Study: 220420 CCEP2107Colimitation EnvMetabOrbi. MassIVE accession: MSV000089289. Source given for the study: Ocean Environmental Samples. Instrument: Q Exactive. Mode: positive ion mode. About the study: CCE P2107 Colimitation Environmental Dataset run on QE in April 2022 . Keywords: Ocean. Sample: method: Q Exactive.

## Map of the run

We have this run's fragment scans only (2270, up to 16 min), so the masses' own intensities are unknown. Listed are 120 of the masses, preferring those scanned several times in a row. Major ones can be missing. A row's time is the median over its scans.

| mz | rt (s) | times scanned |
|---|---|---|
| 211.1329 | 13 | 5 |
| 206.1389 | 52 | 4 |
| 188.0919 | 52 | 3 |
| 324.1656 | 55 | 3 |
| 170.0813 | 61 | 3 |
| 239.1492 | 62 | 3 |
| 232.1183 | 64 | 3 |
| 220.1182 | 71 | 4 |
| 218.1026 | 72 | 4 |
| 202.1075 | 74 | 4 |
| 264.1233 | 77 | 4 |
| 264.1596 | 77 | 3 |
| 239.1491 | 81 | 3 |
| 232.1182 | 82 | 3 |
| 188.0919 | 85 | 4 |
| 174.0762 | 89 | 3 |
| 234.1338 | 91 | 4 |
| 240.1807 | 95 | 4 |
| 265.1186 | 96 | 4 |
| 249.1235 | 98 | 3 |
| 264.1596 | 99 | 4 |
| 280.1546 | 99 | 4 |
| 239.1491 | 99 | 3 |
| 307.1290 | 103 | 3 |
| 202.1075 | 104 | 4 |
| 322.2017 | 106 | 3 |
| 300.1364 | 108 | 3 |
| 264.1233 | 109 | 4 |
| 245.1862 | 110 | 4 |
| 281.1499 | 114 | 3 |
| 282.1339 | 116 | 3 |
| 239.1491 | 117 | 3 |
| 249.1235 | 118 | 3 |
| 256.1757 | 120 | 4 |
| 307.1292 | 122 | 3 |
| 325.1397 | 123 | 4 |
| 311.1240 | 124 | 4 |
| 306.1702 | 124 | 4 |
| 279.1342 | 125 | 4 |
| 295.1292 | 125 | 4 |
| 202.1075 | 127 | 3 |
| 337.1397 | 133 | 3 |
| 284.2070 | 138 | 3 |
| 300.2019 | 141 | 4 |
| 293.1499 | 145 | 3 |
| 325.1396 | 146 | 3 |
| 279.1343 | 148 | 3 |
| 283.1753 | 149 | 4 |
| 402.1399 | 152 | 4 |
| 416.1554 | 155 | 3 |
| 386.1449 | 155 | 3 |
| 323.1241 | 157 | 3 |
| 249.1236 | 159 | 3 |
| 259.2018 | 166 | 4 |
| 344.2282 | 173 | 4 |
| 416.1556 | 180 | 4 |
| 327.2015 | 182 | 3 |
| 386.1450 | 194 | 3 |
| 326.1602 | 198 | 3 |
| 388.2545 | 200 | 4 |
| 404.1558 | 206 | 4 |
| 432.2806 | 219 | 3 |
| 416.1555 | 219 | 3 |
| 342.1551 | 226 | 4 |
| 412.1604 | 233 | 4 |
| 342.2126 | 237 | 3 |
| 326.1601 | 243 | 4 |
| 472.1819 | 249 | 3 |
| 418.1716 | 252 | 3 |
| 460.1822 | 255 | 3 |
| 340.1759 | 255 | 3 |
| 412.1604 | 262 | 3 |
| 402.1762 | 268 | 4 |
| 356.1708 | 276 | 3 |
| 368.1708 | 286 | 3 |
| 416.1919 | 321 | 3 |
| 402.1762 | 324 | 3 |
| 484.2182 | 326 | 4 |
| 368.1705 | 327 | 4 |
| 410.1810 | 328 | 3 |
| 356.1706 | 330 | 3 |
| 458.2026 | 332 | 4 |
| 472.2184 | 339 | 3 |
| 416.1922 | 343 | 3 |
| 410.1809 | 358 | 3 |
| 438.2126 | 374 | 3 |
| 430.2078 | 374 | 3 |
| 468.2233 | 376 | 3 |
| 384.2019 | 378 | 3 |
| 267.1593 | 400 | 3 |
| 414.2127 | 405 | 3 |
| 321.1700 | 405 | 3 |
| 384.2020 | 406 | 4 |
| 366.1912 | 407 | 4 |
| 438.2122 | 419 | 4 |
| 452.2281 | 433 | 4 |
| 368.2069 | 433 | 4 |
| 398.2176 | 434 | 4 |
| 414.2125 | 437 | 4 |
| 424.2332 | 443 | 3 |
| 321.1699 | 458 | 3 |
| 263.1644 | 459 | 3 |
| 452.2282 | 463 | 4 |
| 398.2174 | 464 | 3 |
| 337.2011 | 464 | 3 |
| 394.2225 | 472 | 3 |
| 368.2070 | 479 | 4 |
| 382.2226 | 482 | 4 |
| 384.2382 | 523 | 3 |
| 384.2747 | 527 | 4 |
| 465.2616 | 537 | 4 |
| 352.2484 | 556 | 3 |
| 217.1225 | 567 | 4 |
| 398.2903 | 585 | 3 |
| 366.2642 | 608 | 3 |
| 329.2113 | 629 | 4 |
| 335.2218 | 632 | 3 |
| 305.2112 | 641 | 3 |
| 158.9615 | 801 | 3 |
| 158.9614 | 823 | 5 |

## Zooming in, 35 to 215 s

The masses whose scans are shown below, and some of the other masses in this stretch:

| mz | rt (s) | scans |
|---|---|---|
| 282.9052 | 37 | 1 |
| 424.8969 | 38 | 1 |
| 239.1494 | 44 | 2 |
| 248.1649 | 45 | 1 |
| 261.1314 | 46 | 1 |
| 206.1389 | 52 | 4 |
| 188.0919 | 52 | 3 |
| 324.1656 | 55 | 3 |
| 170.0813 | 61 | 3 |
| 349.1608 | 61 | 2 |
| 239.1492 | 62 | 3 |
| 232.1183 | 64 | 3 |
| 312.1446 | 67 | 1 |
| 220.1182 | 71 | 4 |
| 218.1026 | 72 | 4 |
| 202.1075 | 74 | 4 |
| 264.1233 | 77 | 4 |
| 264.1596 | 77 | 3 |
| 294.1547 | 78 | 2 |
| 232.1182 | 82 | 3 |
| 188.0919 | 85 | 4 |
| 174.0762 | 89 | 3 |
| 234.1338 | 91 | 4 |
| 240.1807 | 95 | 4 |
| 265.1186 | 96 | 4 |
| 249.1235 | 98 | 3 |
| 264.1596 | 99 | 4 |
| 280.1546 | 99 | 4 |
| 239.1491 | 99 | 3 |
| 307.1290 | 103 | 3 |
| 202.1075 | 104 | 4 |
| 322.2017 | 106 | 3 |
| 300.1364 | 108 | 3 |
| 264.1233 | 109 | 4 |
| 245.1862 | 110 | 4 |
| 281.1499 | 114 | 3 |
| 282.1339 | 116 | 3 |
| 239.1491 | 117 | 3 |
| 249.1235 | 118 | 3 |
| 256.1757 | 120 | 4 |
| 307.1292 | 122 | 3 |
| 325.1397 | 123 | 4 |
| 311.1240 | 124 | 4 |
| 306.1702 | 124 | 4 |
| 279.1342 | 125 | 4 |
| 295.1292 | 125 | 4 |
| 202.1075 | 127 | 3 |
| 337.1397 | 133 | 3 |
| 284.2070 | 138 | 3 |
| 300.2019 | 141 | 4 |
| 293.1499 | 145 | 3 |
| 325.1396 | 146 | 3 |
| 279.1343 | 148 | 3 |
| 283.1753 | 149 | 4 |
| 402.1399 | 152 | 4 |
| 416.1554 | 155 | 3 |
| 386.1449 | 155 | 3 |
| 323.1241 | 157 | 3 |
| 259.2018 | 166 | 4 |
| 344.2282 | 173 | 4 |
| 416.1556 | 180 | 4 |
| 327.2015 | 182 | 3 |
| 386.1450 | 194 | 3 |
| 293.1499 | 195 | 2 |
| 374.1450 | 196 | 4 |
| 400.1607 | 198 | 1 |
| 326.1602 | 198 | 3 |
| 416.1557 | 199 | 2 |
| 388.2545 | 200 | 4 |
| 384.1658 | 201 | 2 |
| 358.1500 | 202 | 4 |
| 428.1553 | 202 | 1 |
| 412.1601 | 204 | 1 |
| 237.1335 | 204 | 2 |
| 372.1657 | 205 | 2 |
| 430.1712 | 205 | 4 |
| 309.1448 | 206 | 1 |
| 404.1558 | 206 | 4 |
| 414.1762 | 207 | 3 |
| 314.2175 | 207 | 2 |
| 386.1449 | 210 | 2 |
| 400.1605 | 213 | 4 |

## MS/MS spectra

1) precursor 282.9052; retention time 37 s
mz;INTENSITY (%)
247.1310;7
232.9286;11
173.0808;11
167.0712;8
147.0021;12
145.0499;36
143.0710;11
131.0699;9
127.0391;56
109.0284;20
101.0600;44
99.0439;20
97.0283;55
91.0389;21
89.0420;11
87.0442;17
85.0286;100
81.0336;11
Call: By mass alone: 81.0336 C5H5O+.

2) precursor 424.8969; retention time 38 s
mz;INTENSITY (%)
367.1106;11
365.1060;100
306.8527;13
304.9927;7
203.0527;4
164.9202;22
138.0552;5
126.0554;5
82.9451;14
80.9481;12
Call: Reads as inorganic or metal-containing ion. Confidence 0.80.

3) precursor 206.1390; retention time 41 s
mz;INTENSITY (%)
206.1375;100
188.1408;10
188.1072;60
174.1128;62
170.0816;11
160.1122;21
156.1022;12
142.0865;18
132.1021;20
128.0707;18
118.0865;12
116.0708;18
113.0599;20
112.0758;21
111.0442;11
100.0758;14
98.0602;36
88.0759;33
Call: Tentatively 4-(dimethylamino)-2-methoxy-6-methyloxane-3,5-diol, COC1OC(C)C(O)C(N(C)C)C1O or a related isomer (C9H19NO4, [M+H]+). Confidence 0.51.
Fragment ions: 88.0759 C4H10NO+; 98.0602 C5H8NO+; 100.0758 C5H10NO+; 111.0442 C6H7O2+; 112.0758 C6H10NO+; 113.0599 C6H9O2+; 116.0708 C5H10NO2+ (loss of C4H10O2); 118.0865 C5H12NO2+ (loss of C4H8O2); 128.0707 C6H10NO2+; 132.1021 C6H14NO2+ (loss of C3H6O2); 142.0865 C7H12NO2+; 156.1022 C8H14NO2+; 174.1128 C8H16NO3+ (loss of CH4O); 206.1375 C9H20NO4+ (precursor)
Possible structures for C9H19NO4 [M+H]+ (probability): 4-(dimethylamino)-2-methoxy-6-methyloxane-3,5-diol, COC1OC(C)C(O)C(N(C)C)C1O, p=27%; something else, p=73%

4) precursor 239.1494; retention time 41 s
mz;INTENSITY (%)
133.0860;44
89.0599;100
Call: [M+H]+ of C10H22O6, probably pentaethylene glycol, OCCOCCOCCOCCOCCO. Confidence 0.90. Class: Organooxygen compounds.
Fragment ions: 89.0599 C4H9O2+ (*CCOCCO); 133.0860 C6H13O3+ (*CCOCCOCCO)
Possible structures for C10H22O6 [M+H]+ (probability): pentaethylene glycol, OCCOCCOCCOCCOCCO, p=90%; something else, p=10%

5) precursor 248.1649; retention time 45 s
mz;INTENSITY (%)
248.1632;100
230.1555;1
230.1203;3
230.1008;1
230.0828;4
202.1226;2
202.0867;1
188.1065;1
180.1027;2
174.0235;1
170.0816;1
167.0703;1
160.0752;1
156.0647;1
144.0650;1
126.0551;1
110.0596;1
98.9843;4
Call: Neutral losses: H2O to 230.1555, C2H6O to 202.1226, C5H8 to 180.1027. By mass alone: 126.0551 C6H8NO2+.

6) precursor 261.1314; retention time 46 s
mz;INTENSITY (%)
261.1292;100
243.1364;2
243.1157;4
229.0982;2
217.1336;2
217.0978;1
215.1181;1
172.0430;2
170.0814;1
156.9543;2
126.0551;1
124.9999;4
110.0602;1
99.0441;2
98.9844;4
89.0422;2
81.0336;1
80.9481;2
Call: Appears at about the same time as scan 4, and the two masses fit one molecule, C10H22O6, as [M+H]+ there and [M+Na]+ here. Going by this scan only: By mass alone: 126.0551 C6H8NO2+, 110.0602 C6H8NO+, 99.0441 C5H7O2+, 81.0336 C5H5O+.

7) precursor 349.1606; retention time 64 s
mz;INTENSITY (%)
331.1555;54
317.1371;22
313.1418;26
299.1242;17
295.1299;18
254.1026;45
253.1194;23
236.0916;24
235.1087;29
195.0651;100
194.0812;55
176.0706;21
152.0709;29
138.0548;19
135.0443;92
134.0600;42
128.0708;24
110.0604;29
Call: C14H25N2O8+; most likely C14H24N2O8 as [M+H]+. No structure assigned. Confidence 0.90.
Fragment ions: 110.0604 C6H8NO+; 128.0708 C6H10NO2+; 134.0600 C8H8NO+; 135.0443 C8H7O2+; 138.0548 C7H8NO2+; 152.0709 C8H10NO2+; 176.0706 C10H10NO2+; 235.1087 C12H15N2O3+; 236.0916 C12H14NO4+; 253.1194 C12H17N2O4+; 254.1026 C12H16NO5+; 295.1299 C14H19N2O5+ (loss of 3 H2O); 299.1242 C13H19N2O6+

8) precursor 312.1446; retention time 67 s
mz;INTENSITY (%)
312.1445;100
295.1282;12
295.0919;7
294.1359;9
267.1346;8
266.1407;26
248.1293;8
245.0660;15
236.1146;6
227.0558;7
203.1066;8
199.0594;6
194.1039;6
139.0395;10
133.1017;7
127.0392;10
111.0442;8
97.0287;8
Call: The ion is C15H22NO6+. Confidence 1.00.
Fragment ions: 97.0287 C5H5O2+; 111.0442 C6H7O2+; 127.0392 C6H7O3+; 133.1017 C10H13+; 139.0395 C7H7O3+; 199.0594 C9H11O5+; 203.1066 C13H15O2+; 227.0558 C10H11O6+ (loss of C5H11N); 248.1293 C14H18NO3+ (loss of CH2O2 + H2O); 312.1445 C15H22NO6+ (precursor)

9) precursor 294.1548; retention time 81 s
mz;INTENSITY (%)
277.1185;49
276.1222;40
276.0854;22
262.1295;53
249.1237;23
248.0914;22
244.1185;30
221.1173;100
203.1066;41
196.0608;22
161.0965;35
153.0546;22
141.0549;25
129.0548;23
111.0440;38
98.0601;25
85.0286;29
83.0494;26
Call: Tentative composition C12H24NO7+. Confidence 0.76.
Fragment ions: 83.0494 C5H7O+; 85.0286 C4H5O2+; 98.0601 C5H8NO+; 111.0440 C6H7O2+; 129.0548 C6H9O3+; 141.0549 C7H9O3+; 153.0546 C8H9O3+; 161.0965 C11H13O+; 196.0608 C9H10NO4+; 244.1185 C11H18NO5+; 262.1295 C11H20NO6+ (loss of CH4O)

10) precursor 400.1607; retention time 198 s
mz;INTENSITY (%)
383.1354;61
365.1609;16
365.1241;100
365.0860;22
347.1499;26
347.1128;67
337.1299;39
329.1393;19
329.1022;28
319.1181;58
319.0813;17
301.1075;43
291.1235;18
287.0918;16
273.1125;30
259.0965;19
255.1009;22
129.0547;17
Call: C18H26NO9+; most likely C18H22O9 as [M+NH4]+. No structure assigned. Confidence 0.97.
Fragment ions: 129.0547 C6H9O3+; 259.0965 C15H15O4+; 273.1125 C16H17O4+; 287.0918 C16H15O5+; 291.1235 C16H19O5+; 301.1075 C17H17O5+; 319.0813 C16H15O7+; 319.1181 C17H19O6+; 329.1022 C18H17O6+; 347.1128 C18H19O7+ (loss of 2 H2O + NH3); 365.1241 C18H21O8+ (loss of H2O + NH3)

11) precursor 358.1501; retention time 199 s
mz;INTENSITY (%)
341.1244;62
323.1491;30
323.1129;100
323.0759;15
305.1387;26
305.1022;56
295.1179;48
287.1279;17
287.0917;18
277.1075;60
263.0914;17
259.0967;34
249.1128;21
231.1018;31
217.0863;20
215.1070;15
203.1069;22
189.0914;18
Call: The ion is C16H24NO8+. Confidence 1.00.
Fragment ions: 189.0914 C12H13O2+; 203.1069 C13H15O2+; 215.1070 C14H15O2+; 217.0863 C13H13O3+; 231.1018 C14H15O3+; 249.1128 C14H17O4+; 259.0967 C15H15O4+; 263.0914 C14H15O5+; 277.1075 C15H17O5+; 287.0917 C16H15O5+; 295.1179 C15H19O6+ (loss of CH5NO2); 305.1022 C16H17O6+ (loss of 2 H2O + NH3); 323.1129 C16H19O7+ (loss of H2O + NH3); 341.1244 C16H21O8+ (loss of NH3)

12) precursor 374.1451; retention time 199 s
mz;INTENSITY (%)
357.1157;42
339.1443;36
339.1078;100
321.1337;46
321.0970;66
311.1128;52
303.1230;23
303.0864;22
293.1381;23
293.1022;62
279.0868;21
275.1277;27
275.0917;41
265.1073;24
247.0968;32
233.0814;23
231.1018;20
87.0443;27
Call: C16H24NO9+; most likely C16H20O9 as [M+NH4]+. No structure assigned. Confidence 0.99.
Fragment ions: 87.0443 C4H7O2+; 231.1018 C14H15O3+; 233.0814 C13H13O4+; 247.0968 C14H15O4+; 265.1073 C14H17O5+; 275.0917 C15H15O5+; 279.0868 C14H15O6+; 293.1022 C15H17O6+; 303.0864 C16H15O6+; 311.1128 C15H19O7+ (loss of CH5NO2); 321.0970 C16H17O7+ (loss of 2 H2O + NH3); 339.1078 C16H19O8+ (loss of H2O + NH3)

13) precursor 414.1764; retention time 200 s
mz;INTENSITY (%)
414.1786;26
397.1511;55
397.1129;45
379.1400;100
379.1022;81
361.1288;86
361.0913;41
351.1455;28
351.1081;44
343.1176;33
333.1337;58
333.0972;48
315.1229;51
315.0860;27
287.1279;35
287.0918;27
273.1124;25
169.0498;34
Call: C19H28NO9+; most likely C19H24O9 as [M+NH4]+. No structure assigned. Confidence 0.98.
Fragment ions: 169.0498 C8H9O4+; 273.1124 C16H17O4+; 287.0918 C16H15O5+; 287.1279 C17H19O4+; 315.0860 C17H15O6+; 315.1229 C18H19O5+; 333.0972 C17H17O7+; 333.1337 C18H21O6+; 343.1176 C19H19O6+; 351.1081 C17H19O8+; 361.1288 C19H21O7+ (loss of 2 H2O + NH3); 379.1400 C19H23O8+ (loss of H2O + NH3); 414.1786 C19H28NO9+ (precursor)

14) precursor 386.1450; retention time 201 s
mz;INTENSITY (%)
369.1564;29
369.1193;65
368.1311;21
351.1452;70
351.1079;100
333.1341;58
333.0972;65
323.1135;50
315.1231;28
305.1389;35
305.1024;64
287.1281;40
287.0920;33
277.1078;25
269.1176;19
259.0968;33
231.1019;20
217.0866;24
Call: C17H24NO9+; most likely C17H20O9 as [M+NH4]+. No structure assigned. Confidence 0.96.
Fragment ions: 217.0866 C13H13O3+; 231.1019 C14H15O3+; 259.0968 C15H15O4+; 277.1078 C15H17O5+; 287.0920 C16H15O5+; 305.1024 C16H17O6+; 323.1135 C16H19O7+ (loss of CH5NO2); 333.0972 C17H17O7+ (loss of 2 H2O + NH3); 351.1079 C17H19O8+ (loss of H2O + NH3); 369.1193 C17H21O9+ (loss of NH3)

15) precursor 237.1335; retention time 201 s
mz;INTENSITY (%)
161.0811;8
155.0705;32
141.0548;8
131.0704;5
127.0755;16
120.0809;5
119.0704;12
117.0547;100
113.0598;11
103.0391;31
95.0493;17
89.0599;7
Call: C10H21O6+; most likely C10H20O6 as [M+H]+. No structure assigned. Confidence 0.99.
Fragment ions: 89.0599 C4H9O2+; 95.0493 C6H7O+; 103.0391 C4H7O3+; 113.0598 C6H9O2+; 117.0547 C5H9O3+; 119.0704 C5H11O3+; 127.0755 C7H11O2+; 131.0704 C6H11O3+; 141.0548 C7H9O3+; 155.0705 C8H11O3+; 161.0811 C7H13O4+ (loss of C3H8O2)

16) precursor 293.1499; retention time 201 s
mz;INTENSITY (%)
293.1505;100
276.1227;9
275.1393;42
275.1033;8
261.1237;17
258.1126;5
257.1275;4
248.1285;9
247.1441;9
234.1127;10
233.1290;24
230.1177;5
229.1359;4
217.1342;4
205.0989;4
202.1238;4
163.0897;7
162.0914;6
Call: The ion is C15H21N2O4+. Confidence 1.00.
Fragment ions: 162.0914 C10H12NO+; 202.1238 C13H16NO+ (loss of C2H5NO3); 217.1342 C13H17N2O+ (loss of C2H4O3); 230.1177 C14H16NO2+ (loss of CH5NO2); 233.1290 C13H17N2O2+ (loss of C2H4O2); 234.1127 C13H16NO3+ (loss of C2H5NO); 247.1441 C14H19N2O2+ (loss of CH2O2); 248.1285 C14H18NO3+ (loss of CH3NO); 258.1126 C15H16NO3+ (loss of H2O + NH3); 261.1237 C14H17N2O3+ (loss of CH4O); 275.1393 C15H19N2O3+ (loss of H2O); 276.1227 C15H18NO4+ (loss of NH3); 293.1505 C15H21N2O4+ (precursor)

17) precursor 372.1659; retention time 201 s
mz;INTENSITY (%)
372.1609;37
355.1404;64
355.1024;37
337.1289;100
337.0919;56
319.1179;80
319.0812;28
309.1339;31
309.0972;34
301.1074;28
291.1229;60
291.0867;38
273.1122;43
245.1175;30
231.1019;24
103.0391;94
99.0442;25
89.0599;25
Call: C17H26NO8+; most likely C17H22O8 as [M+NH4]+. No structure assigned. Confidence 0.99.
Fragment ions: 89.0599 C4H9O2+; 99.0442 C5H7O2+; 103.0391 C4H7O3+; 231.1019 C14H15O3+; 245.1175 C15H17O3+; 273.1122 C16H17O4+; 291.0867 C15H15O6+; 291.1229 C16H19O5+; 301.1074 C17H17O5+; 309.0972 C15H17O7+; 309.1339 C16H21O6+ (loss of CH5NO2); 319.1179 C17H19O6+ (loss of 2 H2O + NH3); 337.1289 C17H21O7+ (loss of H2O + NH3)

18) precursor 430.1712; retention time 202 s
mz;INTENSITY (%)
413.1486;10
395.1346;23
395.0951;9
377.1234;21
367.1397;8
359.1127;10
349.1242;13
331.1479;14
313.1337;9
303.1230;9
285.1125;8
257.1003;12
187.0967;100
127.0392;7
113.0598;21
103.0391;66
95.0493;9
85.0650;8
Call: C19H28NO10+; most likely C19H24O10 as [M+NH4]+. No structure assigned. Confidence 0.89.
Fragment ions: 85.0650 C5H9O+; 95.0493 C6H7O+; 103.0391 C4H7O3+; 113.0598 C6H9O2+; 127.0392 C6H7O3+; 187.0967 C9H15O4+; 285.1125 C17H17O4+; 303.1230 C17H19O5+; 359.1127 C19H19O7+; 367.1397 C18H23O8+ (loss of CH5NO2); 377.1234 C19H21O8+ (loss of 2 H2O + NH3); 395.1346 C19H23O9+ (loss of H2O + NH3)

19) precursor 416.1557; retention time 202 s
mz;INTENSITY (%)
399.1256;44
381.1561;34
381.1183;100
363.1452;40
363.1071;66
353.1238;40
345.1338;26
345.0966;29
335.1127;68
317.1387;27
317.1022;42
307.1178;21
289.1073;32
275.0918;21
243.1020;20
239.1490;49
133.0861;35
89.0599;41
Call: C18H26NO10+; most likely C18H22O10 as [M+NH4]+. No structure assigned. Confidence 0.97.
Fragment ions: 89.0599 C4H9O2+; 133.0861 C6H13O3+; 243.1020 C15H15O3+; 275.0918 C15H15O5+; 289.1073 C16H17O5+; 307.1178 C16H19O6+; 317.1022 C17H17O6+; 335.1127 C17H19O7+; 345.0966 C18H17O7+; 353.1238 C17H21O8+ (loss of CH5NO2); 363.1071 C18H19O8+ (loss of 2 H2O + NH3); 381.1183 C18H21O9+ (loss of H2O + NH3)

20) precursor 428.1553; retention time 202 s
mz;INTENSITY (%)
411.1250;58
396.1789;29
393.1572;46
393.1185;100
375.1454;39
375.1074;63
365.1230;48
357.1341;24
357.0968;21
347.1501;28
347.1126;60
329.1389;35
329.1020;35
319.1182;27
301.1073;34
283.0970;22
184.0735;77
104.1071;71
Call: The ion is best explained as C19H26NO10+.
Fragment ions: 104.1071 C5H14NO+; 283.0970 C17H15O4+; 301.1073 C17H17O5+; 319.1182 C17H19O6+; 329.1020 C18H17O6+; 347.1126 C18H19O7+; 357.0968 C19H17O7+; 365.1230 C18H21O8+ (loss of CH5NO2); 375.1074 C19H19O8+ (loss of 2 H2O + NH3); 393.1185 C19H21O9+ (loss of H2O + NH3)

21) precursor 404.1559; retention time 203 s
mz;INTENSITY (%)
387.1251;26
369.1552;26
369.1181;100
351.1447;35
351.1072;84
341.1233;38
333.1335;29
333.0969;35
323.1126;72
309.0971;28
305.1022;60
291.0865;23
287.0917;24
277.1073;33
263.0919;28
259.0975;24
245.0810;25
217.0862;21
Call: C17H26NO10+; most likely C17H22O10 as [M+NH4]+. No structure assigned. Confidence 0.94.
Fragment ions: 217.0862 C13H13O3+; 245.0810 C14H13O4+; 259.0975 C15H15O4+; 263.0919 C14H15O5+; 277.1073 C15H17O5+; 287.0917 C16H15O5+; 291.0865 C15H15O6+; 305.1022 C16H17O6+; 309.0971 C15H17O7+; 323.1126 C16H19O7+; 333.0969 C17H17O7+; 341.1233 C16H21O8+ (loss of CH5NO2); 351.1072 C17H19O8+ (loss of 2 H2O + NH3); 369.1181 C17H21O9+ (loss of H2O + NH3)

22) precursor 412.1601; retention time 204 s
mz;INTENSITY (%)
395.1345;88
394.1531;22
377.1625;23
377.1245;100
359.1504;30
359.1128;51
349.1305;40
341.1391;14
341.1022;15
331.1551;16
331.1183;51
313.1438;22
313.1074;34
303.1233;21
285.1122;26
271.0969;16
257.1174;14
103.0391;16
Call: C19H26NO9+; most likely C19H22O9 as [M+NH4]+. No structure assigned. Confidence 0.95.
Fragment ions: 103.0391 C4H7O3+; 257.1174 C16H17O3+; 271.0969 C16H15O4+; 285.1122 C17H17O4+; 303.1233 C17H19O5+; 313.1074 C18H17O5+; 331.1183 C18H19O6+; 341.1022 C19H17O6+; 359.1128 C19H19O7+ (loss of 2 H2O + NH3); 377.1245 C19H21O8+ (loss of H2O + NH3); 395.1345 C19H23O9+ (loss of NH3)

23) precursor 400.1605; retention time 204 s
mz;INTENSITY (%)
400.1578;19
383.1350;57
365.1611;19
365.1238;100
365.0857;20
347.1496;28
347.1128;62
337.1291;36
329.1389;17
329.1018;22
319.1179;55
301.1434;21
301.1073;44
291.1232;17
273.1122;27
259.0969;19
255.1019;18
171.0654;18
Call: The ion is C18H26NO9+. Confidence 1.00.
Fragment ions: 171.0654 C8H11O4+; 255.1019 C16H15O3+; 259.0969 C15H15O4+; 273.1122 C16H17O4+; 291.1232 C16H19O5+; 301.1073 C17H17O5+; 319.1179 C17H19O6+; 329.1018 C18H17O6+; 337.1291 C17H21O7+ (loss of CH5NO2); 347.1128 C18H19O7+ (loss of 2 H2O + NH3); 365.1238 C18H21O8+ (loss of H2O + NH3); 383.1350 C18H23O9+ (loss of NH3); 400.1578 C18H26NO9+ (precursor)

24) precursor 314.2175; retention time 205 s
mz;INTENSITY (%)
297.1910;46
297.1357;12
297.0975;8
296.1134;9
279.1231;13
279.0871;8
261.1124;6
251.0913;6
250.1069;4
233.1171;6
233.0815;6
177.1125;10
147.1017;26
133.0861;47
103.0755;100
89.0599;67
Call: C13H32NO7+; most likely C13H28O7 as [M+NH4]+. No structure assigned. Confidence 1.00.
Fragment ions: 89.0599 C4H9O2+; 103.0755 C5H11O2+; 133.0861 C6H13O3+; 147.1017 C7H15O3+; 297.1910 C13H29O7+ (loss of NH3)
Possible structures for C13H28O7 [M+NH4]+ (probability): hexaethylene glycol monomethyl ether, COCCOCCOCCOCCOCCOCCO, p=46%; something else, p=54%

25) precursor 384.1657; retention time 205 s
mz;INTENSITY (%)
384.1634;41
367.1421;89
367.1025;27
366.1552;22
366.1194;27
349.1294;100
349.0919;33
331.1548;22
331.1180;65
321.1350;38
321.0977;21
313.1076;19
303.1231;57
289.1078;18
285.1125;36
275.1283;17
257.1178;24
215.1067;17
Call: The ion is C18H26NO8+. Confidence 1.00.
Fragment ions: 215.1067 C14H15O2+; 257.1178 C16H17O3+; 275.1283 C16H19O4+; 285.1125 C17H17O4+; 289.1078 C16H17O5+; 303.1231 C17H19O5+; 313.1076 C18H17O5+; 321.0977 C16H17O7+; 331.1180 C18H19O6+ (loss of 2 H2O + NH3); 349.1294 C18H21O7+ (loss of H2O + NH3); 366.1552 C18H24NO7+ (loss of H2O); 384.1634 C18H26NO8+ (precursor)

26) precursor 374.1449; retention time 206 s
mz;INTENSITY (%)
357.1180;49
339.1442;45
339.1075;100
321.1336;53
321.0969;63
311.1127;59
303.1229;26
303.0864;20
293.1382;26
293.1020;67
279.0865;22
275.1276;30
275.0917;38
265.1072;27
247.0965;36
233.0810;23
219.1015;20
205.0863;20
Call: C16H24NO9+; most likely C16H20O9 as [M+NH4]+. No structure assigned. Confidence 0.99.
Fragment ions: 205.0863 C12H13O3+; 219.1015 C13H15O3+; 233.0810 C13H13O4+; 247.0965 C14H15O4+; 265.1072 C14H17O5+; 275.0917 C15H15O5+; 279.0865 C14H15O6+; 293.1020 C15H17O6+; 303.0864 C16H15O6+; 311.1127 C15H19O7+ (loss of CH5NO2); 321.0969 C16H17O7+ (loss of 2 H2O + NH3); 339.1075 C16H19O8+ (loss of H2O + NH3); 357.1180 C16H21O9+ (loss of NH3)

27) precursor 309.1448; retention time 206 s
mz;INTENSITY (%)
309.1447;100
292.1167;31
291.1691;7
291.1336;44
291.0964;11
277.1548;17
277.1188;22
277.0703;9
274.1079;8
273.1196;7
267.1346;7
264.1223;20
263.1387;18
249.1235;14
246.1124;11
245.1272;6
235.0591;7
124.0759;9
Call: The ion is C15H21N2O5+. Confidence 0.99.
Fragment ions: 124.0759 C7H10NO+; 246.1124 C14H16NO3+ (loss of CH5NO2); 249.1235 C13H17N2O3+ (loss of C2H4O2); 263.1387 C14H19N2O3+ (loss of CH2O2); 267.1346 C13H19N2O4+ (loss of C2H2O); 274.1079 C15H16NO4+ (loss of H2O + NH3); 277.1188 C14H17N2O4+ (loss of CH4O); 291.1336 C15H19N2O4+ (loss of H2O); 309.1447 C15H21N2O5+ (precursor)

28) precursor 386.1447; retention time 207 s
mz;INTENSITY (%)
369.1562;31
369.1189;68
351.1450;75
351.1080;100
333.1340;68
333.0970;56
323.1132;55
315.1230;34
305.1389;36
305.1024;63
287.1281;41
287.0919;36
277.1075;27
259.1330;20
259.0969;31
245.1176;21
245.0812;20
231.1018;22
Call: C17H24NO9+; most likely C17H20O9 as [M+NH4]+. No structure assigned. Confidence 0.95.
Fragment ions: 231.1018 C14H15O3+; 245.0812 C14H13O4+; 245.1176 C15H17O3+; 259.0969 C15H15O4+; 259.1330 C16H19O3+; 277.1075 C15H17O5+; 287.0919 C16H15O5+; 305.1024 C16H17O6+; 323.1132 C16H19O7+ (loss of CH5NO2); 333.0970 C17H17O7+ (loss of 2 H2O + NH3); 351.1080 C17H19O8+ (loss of H2O + NH3); 369.1189 C17H21O9+ (loss of NH3)

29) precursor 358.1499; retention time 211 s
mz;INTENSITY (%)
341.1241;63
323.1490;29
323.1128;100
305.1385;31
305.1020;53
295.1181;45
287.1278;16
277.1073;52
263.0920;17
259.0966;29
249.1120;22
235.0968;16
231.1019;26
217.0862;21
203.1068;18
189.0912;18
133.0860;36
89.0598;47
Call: The ion is C16H24NO8+. Confidence 1.00.
Fragment ions: 89.0598 C4H9O2+; 133.0860 C6H13O3+; 189.0912 C12H13O2+; 203.1068 C13H15O2+; 217.0862 C13H13O3+; 231.1019 C14H15O3+; 235.0968 C13H15O4+; 249.1120 C14H17O4+; 259.0966 C15H15O4+; 263.0920 C14H15O5+; 277.1073 C15H17O5+; 295.1181 C15H19O6+ (loss of CH5NO2); 305.1020 C16H17O6+ (loss of 2 H2O + NH3); 323.1128 C16H19O7+ (loss of H2O + NH3); 341.1241 C16H21O8+ (loss of NH3)

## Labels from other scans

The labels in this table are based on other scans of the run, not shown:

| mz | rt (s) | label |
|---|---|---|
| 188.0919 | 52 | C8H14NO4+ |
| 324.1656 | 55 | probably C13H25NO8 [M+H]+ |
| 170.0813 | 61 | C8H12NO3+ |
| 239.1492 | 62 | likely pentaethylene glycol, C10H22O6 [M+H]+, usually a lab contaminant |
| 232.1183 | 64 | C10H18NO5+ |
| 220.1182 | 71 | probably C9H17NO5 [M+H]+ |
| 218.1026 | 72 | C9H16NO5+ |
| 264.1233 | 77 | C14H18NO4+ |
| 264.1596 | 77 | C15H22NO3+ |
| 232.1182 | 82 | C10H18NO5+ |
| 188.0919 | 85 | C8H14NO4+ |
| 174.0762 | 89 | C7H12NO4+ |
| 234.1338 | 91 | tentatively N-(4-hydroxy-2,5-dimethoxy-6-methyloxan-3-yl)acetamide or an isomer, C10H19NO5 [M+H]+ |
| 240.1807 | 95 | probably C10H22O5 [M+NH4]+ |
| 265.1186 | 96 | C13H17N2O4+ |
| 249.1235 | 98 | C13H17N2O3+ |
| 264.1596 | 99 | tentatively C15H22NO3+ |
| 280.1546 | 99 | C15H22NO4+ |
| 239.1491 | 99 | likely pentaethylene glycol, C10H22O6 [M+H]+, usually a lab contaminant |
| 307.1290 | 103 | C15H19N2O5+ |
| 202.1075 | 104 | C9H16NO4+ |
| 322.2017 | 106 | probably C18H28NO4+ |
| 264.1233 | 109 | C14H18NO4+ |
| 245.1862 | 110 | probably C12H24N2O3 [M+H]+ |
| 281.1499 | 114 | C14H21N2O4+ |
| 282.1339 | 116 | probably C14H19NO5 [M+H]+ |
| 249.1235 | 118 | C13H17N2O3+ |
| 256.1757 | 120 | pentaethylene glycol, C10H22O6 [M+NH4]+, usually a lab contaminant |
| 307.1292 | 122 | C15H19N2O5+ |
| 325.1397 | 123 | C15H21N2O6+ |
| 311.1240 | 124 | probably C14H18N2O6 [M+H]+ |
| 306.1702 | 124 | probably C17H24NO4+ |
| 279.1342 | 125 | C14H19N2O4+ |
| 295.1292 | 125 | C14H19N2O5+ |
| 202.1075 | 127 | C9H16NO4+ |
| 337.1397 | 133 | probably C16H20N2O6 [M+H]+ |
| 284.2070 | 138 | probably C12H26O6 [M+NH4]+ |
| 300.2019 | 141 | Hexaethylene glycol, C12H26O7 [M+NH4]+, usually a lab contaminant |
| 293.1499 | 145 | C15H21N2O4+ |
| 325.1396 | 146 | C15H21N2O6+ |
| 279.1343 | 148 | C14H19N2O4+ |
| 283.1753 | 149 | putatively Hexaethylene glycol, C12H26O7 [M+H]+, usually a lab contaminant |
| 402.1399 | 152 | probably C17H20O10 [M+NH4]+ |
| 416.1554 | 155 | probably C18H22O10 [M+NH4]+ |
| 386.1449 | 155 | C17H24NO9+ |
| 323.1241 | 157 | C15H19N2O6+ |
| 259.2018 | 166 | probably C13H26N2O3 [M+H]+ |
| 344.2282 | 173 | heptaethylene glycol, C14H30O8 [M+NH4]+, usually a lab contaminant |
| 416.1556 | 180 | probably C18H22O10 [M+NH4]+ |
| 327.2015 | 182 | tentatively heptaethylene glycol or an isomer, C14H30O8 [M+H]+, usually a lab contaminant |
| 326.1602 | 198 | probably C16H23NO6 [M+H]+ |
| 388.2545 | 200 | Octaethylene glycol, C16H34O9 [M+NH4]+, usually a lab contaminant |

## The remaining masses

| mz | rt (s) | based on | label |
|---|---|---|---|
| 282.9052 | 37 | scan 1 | unassigned |
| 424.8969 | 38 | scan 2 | probably an inorganic or metal-containing ion |
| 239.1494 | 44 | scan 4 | likely pentaethylene glycol, C10H22O6 [M+H]+, usually a lab contaminant |
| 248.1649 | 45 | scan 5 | unassigned |
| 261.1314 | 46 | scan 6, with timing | probably [M+Na]+ of the molecule that gives 239.1494 (likely pentaethylene glycol), usually a lab contaminant |
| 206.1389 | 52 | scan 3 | tentatively 4-(dimethylamino)-2-methoxy-6-methyloxane-3,5-diol or an isomer, C9H19NO4 [M+H]+ |
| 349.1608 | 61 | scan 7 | probably C14H24N2O8 [M+H]+ |
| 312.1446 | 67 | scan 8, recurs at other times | C15H22NO6+ (perhaps background, or a peak's tail) |
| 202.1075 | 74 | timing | probably [M+H-H2O]+ of the molecule that gives 220.1182 (C9H17NO5) |
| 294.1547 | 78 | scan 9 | tentatively C12H24NO7+ |
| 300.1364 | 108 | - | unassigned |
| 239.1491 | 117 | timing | probably [M+H]+ of the molecule that gives 256.1757 (pentaethylene glycol), usually a lab contaminant |
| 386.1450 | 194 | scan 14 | probably C17H20O9 [M+NH4]+ |
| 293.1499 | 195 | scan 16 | C15H21N2O4+ |
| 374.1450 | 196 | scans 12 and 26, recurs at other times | probably C16H20O9 [M+NH4]+ (perhaps background, or a peak's tail) |
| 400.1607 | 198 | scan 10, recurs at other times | probably C18H22O9 [M+NH4]+ (perhaps background, or a peak's tail) |
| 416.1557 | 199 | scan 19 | probably C18H22O10 [M+NH4]+ |
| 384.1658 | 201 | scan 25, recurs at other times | C18H26NO8+ (perhaps background, or a peak's tail) |
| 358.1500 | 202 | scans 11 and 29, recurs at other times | C16H24NO8+ (perhaps background, or a peak's tail) |
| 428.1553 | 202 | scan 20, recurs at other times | C19H26NO10+ (perhaps background, or a peak's tail) |
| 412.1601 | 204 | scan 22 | probably C19H22O9 [M+NH4]+ |
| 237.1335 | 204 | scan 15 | probably C10H20O6 [M+H]+ |
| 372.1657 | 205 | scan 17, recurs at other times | probably C17H22O8 [M+NH4]+ (perhaps background, or a peak's tail) |
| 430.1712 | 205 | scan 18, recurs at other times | probably C19H24O10 [M+NH4]+ (perhaps background, or a peak's tail) |
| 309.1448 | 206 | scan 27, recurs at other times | C15H21N2O5+ (perhaps background, or a peak's tail) |
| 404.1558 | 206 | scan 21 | probably C17H22O10 [M+NH4]+ |
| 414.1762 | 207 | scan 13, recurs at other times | probably C19H24O9 [M+NH4]+ (perhaps background, or a peak's tail) |
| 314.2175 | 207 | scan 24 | probably C13H28O7 [M+NH4]+ |
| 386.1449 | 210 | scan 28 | probably C17H20O9 [M+NH4]+ |
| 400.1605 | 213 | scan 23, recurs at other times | C18H26NO9+ (perhaps background, or a peak's tail) |

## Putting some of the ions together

- At 44 s, 2 masses probably come from one molecule, likely pentaethylene glycol (C10H22O6), usually a lab contaminant: 239.1494 [M+H]+ and 261.1314 [M+Na]+.
- At 71 s, 2 masses probably come from one molecule, C9H17NO5: 220.1182 [M+H]+ and 202.1075 [M+H-H2O]+.
- At 120 s, 2 masses probably come from one molecule, pentaethylene glycol (C10H22O6), usually a lab contaminant: 256.1757 [M+NH4]+ and 239.1491 [M+H]+.